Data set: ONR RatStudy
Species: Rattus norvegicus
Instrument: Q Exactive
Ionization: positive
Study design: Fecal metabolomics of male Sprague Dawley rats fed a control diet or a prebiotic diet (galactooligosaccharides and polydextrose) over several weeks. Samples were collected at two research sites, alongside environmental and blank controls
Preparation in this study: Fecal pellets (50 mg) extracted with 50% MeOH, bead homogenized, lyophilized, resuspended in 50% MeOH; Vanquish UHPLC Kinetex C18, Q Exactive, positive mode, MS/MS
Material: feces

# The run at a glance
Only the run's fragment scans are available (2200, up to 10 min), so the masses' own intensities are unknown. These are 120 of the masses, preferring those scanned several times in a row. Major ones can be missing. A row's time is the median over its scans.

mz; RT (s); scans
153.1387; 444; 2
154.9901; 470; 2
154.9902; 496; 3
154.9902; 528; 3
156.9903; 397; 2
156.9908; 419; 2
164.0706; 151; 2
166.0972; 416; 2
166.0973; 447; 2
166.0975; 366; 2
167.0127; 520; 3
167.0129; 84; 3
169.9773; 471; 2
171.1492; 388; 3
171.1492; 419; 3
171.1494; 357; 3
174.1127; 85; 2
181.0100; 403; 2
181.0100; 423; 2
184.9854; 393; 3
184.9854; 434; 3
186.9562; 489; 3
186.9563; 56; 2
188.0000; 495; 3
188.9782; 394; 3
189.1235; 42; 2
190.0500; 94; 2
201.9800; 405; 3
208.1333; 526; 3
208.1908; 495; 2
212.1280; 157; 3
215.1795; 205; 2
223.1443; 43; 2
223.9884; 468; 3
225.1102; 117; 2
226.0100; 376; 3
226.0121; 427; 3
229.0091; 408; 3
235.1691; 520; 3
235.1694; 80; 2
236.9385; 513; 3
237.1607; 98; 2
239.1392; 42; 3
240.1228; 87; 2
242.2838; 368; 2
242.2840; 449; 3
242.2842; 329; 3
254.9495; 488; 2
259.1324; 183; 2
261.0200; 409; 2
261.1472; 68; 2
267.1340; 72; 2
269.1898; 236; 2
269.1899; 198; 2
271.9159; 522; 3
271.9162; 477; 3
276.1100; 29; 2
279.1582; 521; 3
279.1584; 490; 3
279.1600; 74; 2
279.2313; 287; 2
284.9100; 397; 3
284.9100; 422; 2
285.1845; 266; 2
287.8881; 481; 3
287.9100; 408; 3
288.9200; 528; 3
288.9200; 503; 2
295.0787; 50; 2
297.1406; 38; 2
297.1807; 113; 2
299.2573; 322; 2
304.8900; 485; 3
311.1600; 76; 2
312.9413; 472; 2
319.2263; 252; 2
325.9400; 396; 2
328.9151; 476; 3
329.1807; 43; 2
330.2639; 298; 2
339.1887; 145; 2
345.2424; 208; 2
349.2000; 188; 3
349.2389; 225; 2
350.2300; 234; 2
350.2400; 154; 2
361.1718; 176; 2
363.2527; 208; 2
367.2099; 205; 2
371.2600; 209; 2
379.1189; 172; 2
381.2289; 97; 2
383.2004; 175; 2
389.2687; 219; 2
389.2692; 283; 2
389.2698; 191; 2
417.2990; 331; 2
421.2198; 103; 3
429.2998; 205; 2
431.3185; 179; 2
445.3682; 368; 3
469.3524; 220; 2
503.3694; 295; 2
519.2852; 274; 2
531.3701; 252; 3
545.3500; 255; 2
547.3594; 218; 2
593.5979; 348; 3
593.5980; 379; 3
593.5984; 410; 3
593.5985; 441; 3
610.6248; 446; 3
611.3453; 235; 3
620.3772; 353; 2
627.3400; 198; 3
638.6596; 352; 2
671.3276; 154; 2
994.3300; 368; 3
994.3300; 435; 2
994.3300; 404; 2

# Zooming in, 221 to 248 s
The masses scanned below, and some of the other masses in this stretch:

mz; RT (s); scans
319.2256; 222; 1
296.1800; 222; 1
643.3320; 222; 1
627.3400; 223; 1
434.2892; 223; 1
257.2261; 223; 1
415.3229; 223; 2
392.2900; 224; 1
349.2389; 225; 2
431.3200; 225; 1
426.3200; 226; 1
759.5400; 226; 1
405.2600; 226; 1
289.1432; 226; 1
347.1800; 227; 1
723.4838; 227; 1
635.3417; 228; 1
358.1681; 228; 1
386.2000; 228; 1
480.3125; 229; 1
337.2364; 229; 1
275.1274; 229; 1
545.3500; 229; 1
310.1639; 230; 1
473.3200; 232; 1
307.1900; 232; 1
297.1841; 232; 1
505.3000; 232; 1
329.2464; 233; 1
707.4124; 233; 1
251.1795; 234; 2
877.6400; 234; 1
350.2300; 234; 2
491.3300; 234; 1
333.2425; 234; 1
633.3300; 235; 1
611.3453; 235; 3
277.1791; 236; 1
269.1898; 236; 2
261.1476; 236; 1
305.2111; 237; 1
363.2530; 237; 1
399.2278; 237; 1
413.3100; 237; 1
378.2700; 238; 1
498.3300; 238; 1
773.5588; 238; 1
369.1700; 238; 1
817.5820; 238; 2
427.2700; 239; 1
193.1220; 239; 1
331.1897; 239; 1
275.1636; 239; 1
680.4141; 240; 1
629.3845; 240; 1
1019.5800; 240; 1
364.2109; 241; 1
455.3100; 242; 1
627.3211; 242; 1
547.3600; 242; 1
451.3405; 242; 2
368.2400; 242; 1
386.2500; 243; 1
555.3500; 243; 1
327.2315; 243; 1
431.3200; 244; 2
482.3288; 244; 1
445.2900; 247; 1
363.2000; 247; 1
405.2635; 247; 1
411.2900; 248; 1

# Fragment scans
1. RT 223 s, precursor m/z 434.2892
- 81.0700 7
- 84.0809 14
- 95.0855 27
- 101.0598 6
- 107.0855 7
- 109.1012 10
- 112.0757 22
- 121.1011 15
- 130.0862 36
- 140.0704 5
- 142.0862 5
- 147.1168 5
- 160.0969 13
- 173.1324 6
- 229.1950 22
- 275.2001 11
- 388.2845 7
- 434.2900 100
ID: Likely formula C25H39NO5 ([M+H]+, ion C25H40NO5+).
Peak assignments:
  81.0700 C6H9+
  84.0809 C5H10N+
  95.0855 C7H11+
  101.0598 C5H9O2+
  107.0855 C8H11+
  109.1012 C8H13+
  112.0757 C6H10NO+
  121.1011 C9H13+
  130.0862 C6H12NO2+
  140.0704 C7H10NO2+
  142.0862 C7H12NO2+
  147.1168 C11H15+
  160.0969 C7H14NO3+
  173.1324 C13H17+
  229.1950 C17H25+
  275.2001 C18H27O2+
  388.2845 C24H38NO3+ (CH2O2 lost)
  434.2900 precursor

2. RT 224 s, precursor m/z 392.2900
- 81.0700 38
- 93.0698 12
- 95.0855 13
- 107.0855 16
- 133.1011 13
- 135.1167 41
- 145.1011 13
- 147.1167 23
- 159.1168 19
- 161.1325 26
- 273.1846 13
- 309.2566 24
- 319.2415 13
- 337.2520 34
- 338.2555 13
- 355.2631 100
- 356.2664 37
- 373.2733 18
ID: Best ion formula, uncertain: C24H39O4+. The selected precursor is its M+1 isotope peak.

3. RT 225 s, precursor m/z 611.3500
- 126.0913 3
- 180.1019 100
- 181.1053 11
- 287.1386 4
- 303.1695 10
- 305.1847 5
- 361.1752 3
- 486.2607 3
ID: Likely formula C33H46N4O7 ([M+H]+, ion C33H47N4O7+). Class: Tetrapyrroles and derivatives.
Peak assignments:
  180.1019 C10H14NO2+
  303.1695 C17H23N2O3+
  305.1847 C17H25N2O3+

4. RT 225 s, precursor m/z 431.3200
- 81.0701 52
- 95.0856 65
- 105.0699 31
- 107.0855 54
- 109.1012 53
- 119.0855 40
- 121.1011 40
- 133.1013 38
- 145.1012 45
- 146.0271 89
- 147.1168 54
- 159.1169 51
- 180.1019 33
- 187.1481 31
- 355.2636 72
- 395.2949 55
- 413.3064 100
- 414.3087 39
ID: Fragments with one fitting formula: 159.1169 C12H15+, 147.1168 C11H15+, 145.1012 C11H13+, 133.1013 C10H13+, 121.1011 C9H13+, 119.0855 C9H11+, 109.1012 C8H13+, 107.0855 C8H11+, 105.0699 C8H9+, 95.0856 C7H11+, 81.0701 C6H9+.

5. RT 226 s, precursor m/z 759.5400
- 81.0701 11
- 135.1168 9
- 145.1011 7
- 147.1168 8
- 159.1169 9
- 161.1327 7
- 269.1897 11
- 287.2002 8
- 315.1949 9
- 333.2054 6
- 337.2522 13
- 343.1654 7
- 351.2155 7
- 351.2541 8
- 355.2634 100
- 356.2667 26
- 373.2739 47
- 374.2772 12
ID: Fragments with one fitting formula: 161.1327 C12H17+, 159.1169 C12H15+, 147.1168 C11H15+, 145.1011 C11H13+, 135.1168 C10H15+, 81.0701 C6H9+.

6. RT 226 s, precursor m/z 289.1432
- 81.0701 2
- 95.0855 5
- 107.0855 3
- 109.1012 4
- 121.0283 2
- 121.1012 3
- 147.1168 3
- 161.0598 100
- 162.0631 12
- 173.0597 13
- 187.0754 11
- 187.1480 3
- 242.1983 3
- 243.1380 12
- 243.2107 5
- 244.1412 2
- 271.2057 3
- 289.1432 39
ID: Likely formula C17H20O4 ([M+H]+, ion C17H21O4+). Class: Prenol lipids.
Peak assignments:
  95.0855 C7H11+
  161.0598 C10H9O2+
  173.0597 C11H9O2+
  187.0754 C12H11O2+
  243.1380 C16H19O2+ (CH2O2 lost)
  289.1432 precursor
Candidates for C17H20O4 [M+H]+, with the chance of each:
  CC1(C(=O)O)CCCC2(C)c3ccc(O)cc3C(=O)CC12: 0.44
  not listed: 0.56

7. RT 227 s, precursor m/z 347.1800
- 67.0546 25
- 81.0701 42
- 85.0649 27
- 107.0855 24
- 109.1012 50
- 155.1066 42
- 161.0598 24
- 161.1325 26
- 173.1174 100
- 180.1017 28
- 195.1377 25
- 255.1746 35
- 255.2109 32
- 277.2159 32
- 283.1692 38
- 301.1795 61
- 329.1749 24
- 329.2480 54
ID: Fragments with one fitting formula: 161.1325 C12H17+, 109.1012 C8H13+, 107.0855 C8H11+, 81.0701 C6H9+, 67.0546 C5H7+.

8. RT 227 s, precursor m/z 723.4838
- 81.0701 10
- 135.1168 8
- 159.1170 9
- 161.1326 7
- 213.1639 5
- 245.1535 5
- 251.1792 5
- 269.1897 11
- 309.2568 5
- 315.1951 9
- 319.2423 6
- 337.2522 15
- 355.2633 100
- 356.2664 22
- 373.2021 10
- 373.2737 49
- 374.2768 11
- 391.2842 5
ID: Fragments with one fitting formula: 161.1326 C12H17+, 159.1170 C12H15+, 135.1168 C10H15+, 81.0701 C6H9+.

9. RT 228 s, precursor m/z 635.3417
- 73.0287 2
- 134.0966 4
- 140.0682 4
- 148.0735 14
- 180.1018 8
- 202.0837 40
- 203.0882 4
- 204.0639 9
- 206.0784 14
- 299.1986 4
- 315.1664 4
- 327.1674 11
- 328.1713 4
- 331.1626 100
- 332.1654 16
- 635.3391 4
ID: Likely formula C33H48N4O7 ([M+Na]+, ion C33H48N4NaO7+). Class: Tetrapyrroles and derivatives. Another ion of the same compound would help confirm this.
Peak assignments:
  148.0735 C7H11NNaO+
  180.1018 C10H14NO2+
  635.3391 precursor

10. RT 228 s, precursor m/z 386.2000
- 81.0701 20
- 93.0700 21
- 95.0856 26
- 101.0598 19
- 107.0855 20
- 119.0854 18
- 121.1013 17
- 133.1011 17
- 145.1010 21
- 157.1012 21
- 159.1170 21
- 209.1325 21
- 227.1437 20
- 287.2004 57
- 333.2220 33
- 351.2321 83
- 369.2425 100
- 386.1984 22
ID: Fragments with one fitting formula: 159.1170 C12H15+, 157.1012 C12H13+, 145.1010 C11H13+, 133.1011 C10H13+, 121.1013 C9H13+, 119.0854 C9H11+, 107.0855 C8H11+, 95.0856 C7H11+, 93.0700 C7H9+, 81.0701 C6H9+.

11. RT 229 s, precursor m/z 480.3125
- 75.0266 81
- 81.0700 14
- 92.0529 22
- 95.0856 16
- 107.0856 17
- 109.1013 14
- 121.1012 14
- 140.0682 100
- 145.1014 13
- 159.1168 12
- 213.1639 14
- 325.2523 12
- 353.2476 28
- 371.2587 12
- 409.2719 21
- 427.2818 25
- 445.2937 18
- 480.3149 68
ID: Best ion formula, uncertain: C27H46NO4S+.
Peak assignments:
  75.0266 C3H7S+
  81.0700 C6H9+
  92.0529 C3H10NS+
  95.0856 C7H11+
  107.0856 C8H11+
  109.1013 C8H13+
  121.1012 C9H13+
  145.1014 C11H13+
  159.1168 C12H15+
  213.1639 C16H21+
  325.2523 C23H33O+
  353.2476 C24H33O2+
  480.3149 precursor
Candidates for C27H45NO4S [M+H]+, with the chance of each:
  CSCCNC(=O)CCC(C)C1CCC2C3C(O)CC4CC(O)CCC4(C)C3CC(=O)C12C (in silico): 0.17
  not listed: 0.83

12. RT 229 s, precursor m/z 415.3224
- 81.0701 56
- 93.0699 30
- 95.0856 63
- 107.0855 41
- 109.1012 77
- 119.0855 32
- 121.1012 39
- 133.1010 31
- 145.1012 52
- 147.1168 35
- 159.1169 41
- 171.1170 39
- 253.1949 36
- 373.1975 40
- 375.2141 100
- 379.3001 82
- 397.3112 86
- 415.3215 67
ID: The ion is C27H43O3+. Class: Steroids and steroid derivatives.
Peak assignments:
  81.0701 C6H9+
  93.0699 C7H9+
  95.0856 C7H11+
  107.0855 C8H11+
  109.1012 C8H13+
  119.0855 C9H11+
  121.1012 C9H13+
  133.1010 C10H13+
  145.1012 C11H13+
  147.1168 C11H15+
  159.1169 C12H15+
  171.1170 C13H15+
  253.1949 C19H25+
  379.3001 C27H39O+ (2 H2O lost)
  397.3112 C27H41O2+ (H2O lost)
  415.3215 precursor

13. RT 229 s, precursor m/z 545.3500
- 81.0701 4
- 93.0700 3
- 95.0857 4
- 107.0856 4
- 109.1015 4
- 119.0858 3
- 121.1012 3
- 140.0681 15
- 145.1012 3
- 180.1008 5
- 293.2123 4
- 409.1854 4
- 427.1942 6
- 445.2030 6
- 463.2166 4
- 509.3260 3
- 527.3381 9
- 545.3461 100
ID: Neutral losses: H2O to 527.3381, 2 H2O to 509.3260. Fragments with one fitting formula: 145.1012 C11H13+, 121.1012 C9H13+, 119.0858 C9H11+, 109.1015 C8H13+, 107.0856 C8H11+, 95.0857 C7H11+, 93.0700 C7H9+, 81.0701 C6H9+.

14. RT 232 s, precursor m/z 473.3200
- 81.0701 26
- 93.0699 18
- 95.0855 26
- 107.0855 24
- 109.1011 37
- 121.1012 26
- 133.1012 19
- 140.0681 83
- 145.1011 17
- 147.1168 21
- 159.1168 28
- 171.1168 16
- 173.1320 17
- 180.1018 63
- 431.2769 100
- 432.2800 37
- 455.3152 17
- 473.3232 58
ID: Best ion formula, uncertain: C27H46NaO5+. A better scan would help confirm this.
Peak assignments:
  81.0701 C6H9+
  93.0699 C7H9+
  95.0855 C7H11+
  107.0855 C8H11+
  109.1011 C8H13+
  121.1012 C9H13+
  133.1012 C10H13+
  145.1011 C11H13+
  147.1168 C11H15+
  159.1168 C12H15+
  171.1168 C13H15+
  173.1320 C13H17+
  431.2769 C24H40NaO5+ (C3H6 lost)
  455.3152 C27H44NaO4+ (H2O lost)
  473.3232 precursor

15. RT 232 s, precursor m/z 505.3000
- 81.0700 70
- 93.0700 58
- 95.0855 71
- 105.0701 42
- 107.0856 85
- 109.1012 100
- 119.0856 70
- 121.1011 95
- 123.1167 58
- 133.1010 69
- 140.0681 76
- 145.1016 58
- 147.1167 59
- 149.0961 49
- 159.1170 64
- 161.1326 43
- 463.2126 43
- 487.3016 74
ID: Fragments with one fitting formula: 161.1326 C12H17+, 159.1170 C12H15+, 147.1167 C11H15+, 145.1016 C11H13+, 133.1010 C10H13+, 123.1167 C9H15+, 121.1011 C9H13+, 119.0856 C9H11+, 109.1012 C8H13+, 107.0856 C8H11+, 105.0701 C8H9+, 95.0855 C7H11+, 93.0700 C7H9+, 81.0700 C6H9+. Candidate ion formulas, none certain: C25H45O10+ 0.34.

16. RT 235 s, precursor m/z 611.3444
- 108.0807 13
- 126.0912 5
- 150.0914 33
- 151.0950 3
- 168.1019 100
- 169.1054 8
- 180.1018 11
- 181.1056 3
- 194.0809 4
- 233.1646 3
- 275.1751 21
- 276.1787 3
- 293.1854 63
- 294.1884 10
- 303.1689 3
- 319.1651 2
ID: Best ion formula, uncertain: C33H47N4O7+. Class: Tetrapyrroles and derivatives.
Peak assignments:
  108.0807 C7H10N+
  126.0912 C7H12NO+
  150.0914 C9H12NO+
  168.1019 C9H14NO2+
  180.1018 C10H14NO2+
  275.1751 C16H23N2O2+
  293.1854 C16H25N2O3+

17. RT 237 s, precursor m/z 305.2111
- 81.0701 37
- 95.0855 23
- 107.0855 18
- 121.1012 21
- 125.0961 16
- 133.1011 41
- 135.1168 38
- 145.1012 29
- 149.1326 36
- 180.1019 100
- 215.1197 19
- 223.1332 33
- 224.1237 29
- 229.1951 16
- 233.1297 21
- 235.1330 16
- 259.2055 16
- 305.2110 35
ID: The ion is C19H29O3+.
Peak assignments:
  81.0701 C6H9+
  95.0855 C7H11+
  107.0855 C8H11+
  121.1012 C9H13+
  125.0961 C8H13O+
  133.1011 C10H13+
  135.1168 C10H15+
  145.1012 C11H13+
  149.1326 C11H17+
  223.1332 C13H19O3+ (C6H10 lost)
  229.1951 C17H25+ (C2H4O3 lost)
  235.1330 C14H19O3+ (C5H10 lost)
  259.2055 C18H27O+ (CH2O2 lost)
  305.2110 precursor

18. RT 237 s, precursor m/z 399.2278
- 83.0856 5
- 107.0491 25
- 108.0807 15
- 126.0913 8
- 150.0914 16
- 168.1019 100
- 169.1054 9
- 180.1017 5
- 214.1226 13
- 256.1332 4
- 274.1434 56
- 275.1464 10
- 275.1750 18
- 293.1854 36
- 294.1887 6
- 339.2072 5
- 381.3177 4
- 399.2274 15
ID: Likely formula C23H30N2O4 ([M+H]+, ion C23H31N2O4+).
Peak assignments:
  83.0856 C6H11+
  107.0491 C7H7O+
  108.0807 C7H10N+
  126.0913 C7H12NO+
  150.0914 C9H12NO+
  168.1019 C9H14NO2+
  180.1017 C10H14NO2+
  214.1226 C14H16NO+
  274.1434 C16H20NO3+
  275.1750 C16H23N2O2+
  293.1854 C16H25N2O3+
  339.2072 C21H27N2O2+ (C2H4O2 lost)
  399.2274 precursor

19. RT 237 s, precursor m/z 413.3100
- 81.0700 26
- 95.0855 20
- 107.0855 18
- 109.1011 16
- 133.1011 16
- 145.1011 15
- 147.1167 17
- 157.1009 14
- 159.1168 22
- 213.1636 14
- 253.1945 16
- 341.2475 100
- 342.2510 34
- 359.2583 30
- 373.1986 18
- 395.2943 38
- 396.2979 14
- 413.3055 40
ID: Fragments with one fitting formula: 159.1168 C12H15+, 157.1009 C12H13+, 147.1167 C11H15+, 145.1011 C11H13+, 133.1011 C10H13+, 109.1011 C8H13+, 107.0855 C8H11+, 95.0855 C7H11+, 81.0700 C6H9+.

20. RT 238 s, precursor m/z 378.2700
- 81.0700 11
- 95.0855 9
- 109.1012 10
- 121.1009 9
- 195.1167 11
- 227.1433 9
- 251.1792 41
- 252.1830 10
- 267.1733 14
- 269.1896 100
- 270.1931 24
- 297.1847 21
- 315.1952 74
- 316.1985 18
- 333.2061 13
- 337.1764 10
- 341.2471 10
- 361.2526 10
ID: Fragments with one fitting formula: 121.1009 C9H13+, 109.1012 C8H13+, 95.0855 C7H11+, 81.0700 C6H9+.

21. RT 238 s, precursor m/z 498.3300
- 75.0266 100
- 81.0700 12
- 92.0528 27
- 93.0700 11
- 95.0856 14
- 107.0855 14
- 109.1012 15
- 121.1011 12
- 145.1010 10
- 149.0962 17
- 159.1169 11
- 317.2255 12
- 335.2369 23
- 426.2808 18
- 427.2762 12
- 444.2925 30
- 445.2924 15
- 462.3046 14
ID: Fragments with one fitting formula: 159.1169 C12H15+, 145.1010 C11H13+, 121.1011 C9H13+, 109.1012 C8H13+, 107.0855 C8H11+, 95.0856 C7H11+, 93.0700 C7H9+, 81.0700 C6H9+.

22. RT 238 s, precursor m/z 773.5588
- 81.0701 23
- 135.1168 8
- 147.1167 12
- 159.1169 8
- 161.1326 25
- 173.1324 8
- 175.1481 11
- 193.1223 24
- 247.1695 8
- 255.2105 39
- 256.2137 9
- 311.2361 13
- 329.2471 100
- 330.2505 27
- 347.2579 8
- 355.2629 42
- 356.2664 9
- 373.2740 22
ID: Fragments with one fitting formula: 173.1324 C13H17+, 161.1326 C12H17+, 159.1169 C12H15+, 147.1167 C11H15+, 135.1168 C10H15+, 81.0701 C6H9+.

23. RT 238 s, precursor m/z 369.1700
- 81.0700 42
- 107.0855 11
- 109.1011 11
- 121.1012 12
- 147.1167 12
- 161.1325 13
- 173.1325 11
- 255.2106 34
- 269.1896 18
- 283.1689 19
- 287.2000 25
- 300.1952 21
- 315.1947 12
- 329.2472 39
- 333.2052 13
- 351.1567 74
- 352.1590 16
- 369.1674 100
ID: Best ion formula, uncertain: C20H26NaO5+. A better scan would help confirm this.
Peak assignments:
  81.0700 C6H9+
  107.0855 C8H11+
  109.1011 C8H13+
  121.1012 C9H13+
  147.1167 C11H15+
  161.1325 C12H17+
  173.1325 C13H17+
  351.1567 C20H24NaO4+ (H2O lost)
  369.1674 precursor

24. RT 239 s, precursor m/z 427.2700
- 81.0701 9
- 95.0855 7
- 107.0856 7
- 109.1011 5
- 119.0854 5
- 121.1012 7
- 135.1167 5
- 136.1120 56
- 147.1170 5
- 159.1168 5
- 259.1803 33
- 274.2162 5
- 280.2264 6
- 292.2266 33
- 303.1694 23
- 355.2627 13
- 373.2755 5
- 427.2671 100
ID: Fragments with one fitting formula: 159.1168 C12H15+, 147.1170 C11H15+, 136.1120 C9H14N+, 135.1167 C10H15+, 121.1012 C9H13+, 119.0854 C9H11+, 109.1011 C8H13+, 107.0856 C8H11+, 95.0855 C7H11+, 81.0701 C6H9+.

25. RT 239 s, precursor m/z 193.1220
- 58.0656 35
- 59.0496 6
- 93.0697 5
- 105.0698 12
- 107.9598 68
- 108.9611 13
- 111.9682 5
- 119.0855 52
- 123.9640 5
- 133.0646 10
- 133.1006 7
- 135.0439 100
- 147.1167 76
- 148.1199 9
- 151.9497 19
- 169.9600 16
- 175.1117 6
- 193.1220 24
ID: Likely formula C12H16O2 ([M+H]+, ion C12H17O2+).
Peak assignments:
  59.0496 C3H7O+
  93.0697 C7H9+
  105.0698 C8H9+ (C4H8O2 lost)
  119.0855 C9H11+ (C3H6O2 lost)
  133.0646 C9H9O+ (C3H8O lost)
  133.1006 C10H13+ (C2H4O2 lost)
  135.0439 C8H7O2+ (C4H10 lost)
  147.1167 C11H15+ (CH2O2 lost)
  175.1117 C12H15O+ (H2O lost)
  193.1220 precursor

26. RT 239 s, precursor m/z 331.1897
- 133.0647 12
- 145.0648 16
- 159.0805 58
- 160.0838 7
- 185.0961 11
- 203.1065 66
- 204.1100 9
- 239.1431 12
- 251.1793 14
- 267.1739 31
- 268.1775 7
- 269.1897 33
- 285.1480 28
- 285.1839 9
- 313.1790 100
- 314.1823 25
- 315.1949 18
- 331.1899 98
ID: The ion is C20H27O4+.
Peak assignments:
  133.0647 C9H9O+
  145.0648 C10H9O+
  159.0805 C11H11O+
  185.0961 C13H13O+
  203.1065 C13H15O2+
  239.1431 C17H19O+ (C3H8O3 lost)
  251.1793 C19H23+ (CH4O4 lost)
  267.1739 C19H23O+ (CH2O2 + H2O lost)
  269.1897 C19H25O+ (CH2O3 lost)
  285.1480 C18H21O3+ (C2H6O lost)
  285.1839 C19H25O2+ (CH2O2 lost)
  313.1790 C20H25O3+ (H2O lost)
  331.1899 precursor

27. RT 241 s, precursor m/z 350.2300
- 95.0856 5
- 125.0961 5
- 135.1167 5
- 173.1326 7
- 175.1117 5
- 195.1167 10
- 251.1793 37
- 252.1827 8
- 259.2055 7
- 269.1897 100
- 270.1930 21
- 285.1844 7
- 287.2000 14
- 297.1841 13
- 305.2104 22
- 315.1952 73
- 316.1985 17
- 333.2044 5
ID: Tentatively CC(C)(O)c1ccc2c(c1)C(O)CC1C(C)(C(=O)O)CCCC21C or a related isomer (C20H28O4, [M+NH4]+).
Peak assignments:
  95.0856 C7H11+
  125.0961 C8H13O+
  135.1167 C10H15+
  173.1326 C13H17+
  175.1117 C12H15O+
  251.1793 C19H23+
  259.2055 C18H27O+ (C2H5NO3 lost)
  269.1897 C19H25O+
  285.1844 C19H25O2+
  287.2000 C19H27O2+ (CH5NO2 lost)
  297.1841 C20H25O2+ (2 H2O + NH3 lost)
  305.2104 C19H29O3+ (CH3NO lost)
  315.1952 C20H27O3+ (H2O + NH3 lost)
  333.2044 C20H29O4+ (NH3 lost)
Candidates for C20H28O4 [M+NH4]+, with the chance of each:
  CC(C)(O)c1ccc2c(c1)C(O)CC1C(C)(C(=O)O)CCCC21C: 0.28
  CC(CO)c1ccc2c(c1)C(O)CC1C(C)(C(=O)O)CCCC21C: 0.12
  1beta,7beta-Dihydroxydehydroabietic acid, CC(C)c1ccc2c(c1)C(O)CC1C(C)(C(=O)O)CCC(O)C21C: 0.05
  CC(C)(O)c1ccc2c(c1)CCC1C(C)(C(=O)O)CCC(O)C21C: 0.03
  CC(O)(CO)c1ccc2c(c1)CCC1C(C)(C(=O)O)CCCC21C: 0.03
  not listed: 0.49

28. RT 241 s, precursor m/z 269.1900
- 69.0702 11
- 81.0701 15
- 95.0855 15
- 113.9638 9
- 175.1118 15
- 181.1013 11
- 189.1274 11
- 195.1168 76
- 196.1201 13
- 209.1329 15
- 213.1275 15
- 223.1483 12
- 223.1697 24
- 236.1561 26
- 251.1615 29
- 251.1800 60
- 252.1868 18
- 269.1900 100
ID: Likely formula C19H26O2 ([M+H-H2O]+, ion C19H25O+). A better scan would help confirm this.
Peak assignments:
  69.0702 C5H9+
  81.0701 C6H9+
  95.0855 C7H11+
  175.1118 C12H15O+ (C7H10 lost)
  181.1013 C14H13+ (C5H12O lost)
  189.1274 C13H17O+ (C6H8 lost)
  195.1168 C15H15+ (C4H10O lost)
  209.1329 C16H17+ (C3H8O lost)
  213.1275 C15H17O+ (C4H8 lost)
  223.1483 C17H19+ (C2H6O lost)
  251.1800 C19H23+ (H2O lost)
  269.1900 precursor

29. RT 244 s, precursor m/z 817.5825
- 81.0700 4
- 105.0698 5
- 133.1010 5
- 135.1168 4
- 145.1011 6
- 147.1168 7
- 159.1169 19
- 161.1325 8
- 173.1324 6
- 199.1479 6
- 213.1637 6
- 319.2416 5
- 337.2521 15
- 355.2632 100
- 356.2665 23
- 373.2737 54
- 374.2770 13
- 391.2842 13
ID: The ion is C48H81O10+.
Peak assignments:
  81.0700 C6H9+
  105.0698 C8H9+
  133.1010 C10H13+
  135.1168 C10H15+
  145.1011 C11H13+
  147.1168 C11H15+
  159.1169 C12H15+
  161.1325 C12H17+
  173.1324 C13H17+
  199.1479 C15H19+
  213.1637 C16H21+
  319.2416 C24H31+
  337.2521 C24H33O+
  355.2632 C24H35O2+
  373.2737 C24H37O3+
  391.2842 C24H39O4+

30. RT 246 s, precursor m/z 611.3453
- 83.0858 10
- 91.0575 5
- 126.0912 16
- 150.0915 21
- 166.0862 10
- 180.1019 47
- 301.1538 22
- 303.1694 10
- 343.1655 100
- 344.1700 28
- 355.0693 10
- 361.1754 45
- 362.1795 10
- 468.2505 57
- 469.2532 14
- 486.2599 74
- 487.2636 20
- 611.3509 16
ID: Likely formula C33H46N4O7 ([M+H]+, ion C33H47N4O7+).
Peak assignments:
  83.0858 C6H11+
  126.0912 C7H12NO+
  150.0915 C9H12NO+
  166.0862 C9H12NO2+
  180.1019 C10H14NO2+
  301.1538 C17H21N2O3+
  303.1694 C17H23N2O3+
  343.1655 C19H23N2O4+
  355.0693 C16H11N4O6+
  361.1754 C19H25N2O5+
  611.3509 precursor

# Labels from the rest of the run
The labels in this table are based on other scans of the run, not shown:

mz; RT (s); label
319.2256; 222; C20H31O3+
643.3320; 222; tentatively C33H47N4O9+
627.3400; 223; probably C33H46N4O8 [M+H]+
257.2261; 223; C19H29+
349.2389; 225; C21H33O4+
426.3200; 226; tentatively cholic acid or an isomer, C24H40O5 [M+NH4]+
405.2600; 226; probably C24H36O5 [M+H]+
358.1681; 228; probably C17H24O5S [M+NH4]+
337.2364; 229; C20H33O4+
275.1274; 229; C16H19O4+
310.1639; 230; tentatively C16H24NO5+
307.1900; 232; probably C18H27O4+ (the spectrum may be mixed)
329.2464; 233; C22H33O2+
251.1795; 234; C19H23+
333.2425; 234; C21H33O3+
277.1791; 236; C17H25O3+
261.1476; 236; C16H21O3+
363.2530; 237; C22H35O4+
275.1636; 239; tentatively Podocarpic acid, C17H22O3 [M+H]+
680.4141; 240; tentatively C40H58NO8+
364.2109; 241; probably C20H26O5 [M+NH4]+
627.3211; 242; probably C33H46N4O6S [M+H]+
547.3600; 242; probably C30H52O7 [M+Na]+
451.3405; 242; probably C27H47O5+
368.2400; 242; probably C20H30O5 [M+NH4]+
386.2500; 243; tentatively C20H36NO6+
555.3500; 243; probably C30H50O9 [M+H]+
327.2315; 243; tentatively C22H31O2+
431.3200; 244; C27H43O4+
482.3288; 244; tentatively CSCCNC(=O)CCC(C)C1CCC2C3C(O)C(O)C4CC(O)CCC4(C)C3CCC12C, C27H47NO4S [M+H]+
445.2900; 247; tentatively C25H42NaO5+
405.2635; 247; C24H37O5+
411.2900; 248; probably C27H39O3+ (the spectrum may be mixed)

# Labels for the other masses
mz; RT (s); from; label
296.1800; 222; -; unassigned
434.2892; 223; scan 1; probably C25H39NO5 [M+H]+
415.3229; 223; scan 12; C27H43O3+
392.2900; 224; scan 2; perhaps an isotope peak of C24H39O4+
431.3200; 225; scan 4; unassigned
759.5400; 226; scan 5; unassigned
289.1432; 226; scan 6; probably C17H20O4 [M+H]+
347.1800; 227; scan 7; unassigned
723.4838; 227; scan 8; unassigned
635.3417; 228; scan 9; probably C33H48N4O7 [M+Na]+
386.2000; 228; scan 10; unassigned
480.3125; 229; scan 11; tentatively C27H46NO4S+
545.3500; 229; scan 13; unassigned
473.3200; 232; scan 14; tentatively C27H46NaO5+
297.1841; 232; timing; probably [M+H-2H2O]+ of the molecule that gives 350.2300 (C20H28O4)
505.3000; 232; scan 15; unassigned
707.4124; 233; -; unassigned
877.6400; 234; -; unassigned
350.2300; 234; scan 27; tentatively CC(C)(O)c1ccc2c(c1)C(O)CC1C(C)(C(=O)O)CCCC21C or an isomer, C20H28O4 [M+NH4]+
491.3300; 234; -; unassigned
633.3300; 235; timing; probably [M+Na]+ of the molecule that gives 611.3453 (C33H46N4O7)
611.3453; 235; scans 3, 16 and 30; probably C33H46N4O7 [M+H]+
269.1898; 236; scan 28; probably C19H26O2 [M+H-H2O]+
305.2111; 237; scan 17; C19H29O3+
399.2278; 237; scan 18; probably C23H30N2O4 [M+H]+
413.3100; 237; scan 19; unassigned
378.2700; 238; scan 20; unassigned
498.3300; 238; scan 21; unassigned
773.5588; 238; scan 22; unassigned
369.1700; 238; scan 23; tentatively C20H26NaO5+
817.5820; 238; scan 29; C48H81O10+
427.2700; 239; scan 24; unassigned
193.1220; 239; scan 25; probably C12H16O2 [M+H]+
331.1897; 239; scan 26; C20H27O4+
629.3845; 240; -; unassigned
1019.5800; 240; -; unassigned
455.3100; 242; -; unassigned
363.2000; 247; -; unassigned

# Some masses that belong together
- At 234 s, 2 masses probably come from one molecule, tentatively CC(C)(O)c1ccc2c(c1)C(O)CC1C(C)(C(=O)O)CCCC21C or an isomer (C20H28O4): 350.2300 [M+NH4]+ and 297.1841 [M+H-2H2O]+.
- At 235 s, 2 masses probably come from one molecule, C33H46N4O7: 611.3453 [M+H]+ and 633.3300 [M+Na]+.